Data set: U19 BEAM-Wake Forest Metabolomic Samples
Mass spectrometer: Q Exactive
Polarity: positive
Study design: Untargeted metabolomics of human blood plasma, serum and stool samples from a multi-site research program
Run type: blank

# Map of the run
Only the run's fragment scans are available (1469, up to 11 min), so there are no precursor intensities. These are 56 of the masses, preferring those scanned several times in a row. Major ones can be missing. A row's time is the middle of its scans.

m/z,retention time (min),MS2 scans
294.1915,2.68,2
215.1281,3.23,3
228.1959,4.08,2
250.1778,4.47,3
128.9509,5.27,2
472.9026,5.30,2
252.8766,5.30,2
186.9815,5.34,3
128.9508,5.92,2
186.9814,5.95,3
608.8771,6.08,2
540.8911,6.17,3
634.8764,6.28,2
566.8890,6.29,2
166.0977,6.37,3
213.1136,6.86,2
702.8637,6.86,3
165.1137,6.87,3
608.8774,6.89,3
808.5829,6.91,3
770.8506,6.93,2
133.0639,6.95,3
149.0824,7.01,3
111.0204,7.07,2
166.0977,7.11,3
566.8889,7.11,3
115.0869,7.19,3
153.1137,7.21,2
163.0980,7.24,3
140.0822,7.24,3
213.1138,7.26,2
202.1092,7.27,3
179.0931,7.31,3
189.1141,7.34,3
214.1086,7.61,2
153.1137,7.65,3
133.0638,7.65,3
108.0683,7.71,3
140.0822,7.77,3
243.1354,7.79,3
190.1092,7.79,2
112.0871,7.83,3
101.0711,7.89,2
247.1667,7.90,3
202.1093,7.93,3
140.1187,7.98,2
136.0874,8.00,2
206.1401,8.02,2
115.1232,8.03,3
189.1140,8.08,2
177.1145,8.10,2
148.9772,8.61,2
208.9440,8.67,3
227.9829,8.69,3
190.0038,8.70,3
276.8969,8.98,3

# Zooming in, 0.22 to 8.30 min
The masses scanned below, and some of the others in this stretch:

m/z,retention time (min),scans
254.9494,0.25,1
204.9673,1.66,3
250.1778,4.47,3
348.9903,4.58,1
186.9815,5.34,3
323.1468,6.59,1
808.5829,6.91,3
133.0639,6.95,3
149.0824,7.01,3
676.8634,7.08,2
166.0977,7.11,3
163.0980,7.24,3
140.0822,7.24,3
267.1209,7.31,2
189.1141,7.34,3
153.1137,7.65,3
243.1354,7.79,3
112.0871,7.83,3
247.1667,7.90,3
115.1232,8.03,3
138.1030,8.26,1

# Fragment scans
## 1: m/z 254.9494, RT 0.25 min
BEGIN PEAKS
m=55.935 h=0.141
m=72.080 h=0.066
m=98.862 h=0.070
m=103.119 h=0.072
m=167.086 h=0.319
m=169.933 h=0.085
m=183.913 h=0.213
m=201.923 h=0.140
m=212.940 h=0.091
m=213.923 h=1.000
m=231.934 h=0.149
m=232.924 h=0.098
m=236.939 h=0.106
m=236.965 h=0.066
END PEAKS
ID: Reads as iron adduct ion (FeC4H9NO6S+). Confidence 0.74.

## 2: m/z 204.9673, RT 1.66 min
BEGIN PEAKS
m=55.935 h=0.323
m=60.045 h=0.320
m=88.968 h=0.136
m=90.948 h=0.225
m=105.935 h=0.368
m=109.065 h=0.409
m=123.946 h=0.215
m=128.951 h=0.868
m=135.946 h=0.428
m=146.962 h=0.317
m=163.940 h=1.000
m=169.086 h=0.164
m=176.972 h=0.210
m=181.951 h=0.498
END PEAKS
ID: Reads as inorganic or metal-containing ion. Confidence 0.80.

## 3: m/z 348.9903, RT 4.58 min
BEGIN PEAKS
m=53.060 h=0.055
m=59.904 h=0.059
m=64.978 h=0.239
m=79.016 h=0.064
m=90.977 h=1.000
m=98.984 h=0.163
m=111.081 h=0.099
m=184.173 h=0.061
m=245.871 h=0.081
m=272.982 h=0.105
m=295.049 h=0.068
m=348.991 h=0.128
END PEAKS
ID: Reads as inorganic or metal-containing ion. Confidence 0.80.

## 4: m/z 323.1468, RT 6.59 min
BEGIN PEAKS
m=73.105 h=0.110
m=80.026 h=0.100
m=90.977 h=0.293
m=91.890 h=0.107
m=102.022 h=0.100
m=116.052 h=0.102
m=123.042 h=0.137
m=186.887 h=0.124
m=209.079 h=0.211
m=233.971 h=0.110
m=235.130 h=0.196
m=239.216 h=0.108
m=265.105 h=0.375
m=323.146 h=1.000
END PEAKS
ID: Ion formula probably C15H24NaO6+.

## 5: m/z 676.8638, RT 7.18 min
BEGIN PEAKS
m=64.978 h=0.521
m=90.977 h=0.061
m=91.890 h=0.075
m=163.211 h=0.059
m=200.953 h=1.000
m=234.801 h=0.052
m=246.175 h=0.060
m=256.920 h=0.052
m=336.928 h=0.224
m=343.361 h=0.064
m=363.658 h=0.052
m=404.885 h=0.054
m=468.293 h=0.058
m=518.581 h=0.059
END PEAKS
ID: Reads as inorganic or metal-containing ion. Confidence 0.80.

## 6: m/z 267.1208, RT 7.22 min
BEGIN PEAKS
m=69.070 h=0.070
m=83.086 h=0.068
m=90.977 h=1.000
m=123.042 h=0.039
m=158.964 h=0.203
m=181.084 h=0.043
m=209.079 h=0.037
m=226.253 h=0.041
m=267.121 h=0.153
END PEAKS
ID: Ion formula probably C12H20NaO5+. This spectrum alone may not be enough to confirm it. Some main peaks are unassigned, so the spectrum may be mixed.

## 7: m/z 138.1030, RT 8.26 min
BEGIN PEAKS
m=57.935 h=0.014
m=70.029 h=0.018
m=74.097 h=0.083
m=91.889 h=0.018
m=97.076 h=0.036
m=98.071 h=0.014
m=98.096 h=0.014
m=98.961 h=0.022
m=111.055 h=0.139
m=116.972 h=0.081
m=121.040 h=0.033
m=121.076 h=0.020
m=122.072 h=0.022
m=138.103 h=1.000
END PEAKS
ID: Ion formula probably C7H12N3+.

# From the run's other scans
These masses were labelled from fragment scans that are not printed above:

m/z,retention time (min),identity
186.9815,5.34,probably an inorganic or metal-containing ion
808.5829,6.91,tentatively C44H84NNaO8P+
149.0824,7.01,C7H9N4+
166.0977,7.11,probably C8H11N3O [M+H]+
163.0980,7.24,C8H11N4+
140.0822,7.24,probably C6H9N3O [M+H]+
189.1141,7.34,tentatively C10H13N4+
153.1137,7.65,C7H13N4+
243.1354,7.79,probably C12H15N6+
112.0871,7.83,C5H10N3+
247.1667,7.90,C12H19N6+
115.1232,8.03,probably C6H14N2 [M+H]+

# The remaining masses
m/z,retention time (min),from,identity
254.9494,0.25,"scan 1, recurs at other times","probably an iron adduct ion (perhaps background, or a peak's tail)"
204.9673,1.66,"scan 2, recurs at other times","probably an inorganic or metal-containing ion (perhaps background, or a peak's tail)"
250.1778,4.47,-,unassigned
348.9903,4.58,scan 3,probably an inorganic or metal-containing ion
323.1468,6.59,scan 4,tentatively C15H24NaO6+
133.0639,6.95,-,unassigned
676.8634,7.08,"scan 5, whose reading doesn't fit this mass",unassigned
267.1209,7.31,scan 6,tentatively C12H20NaO5+ (the spectrum may be mixed)
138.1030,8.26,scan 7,tentatively C7H12N3+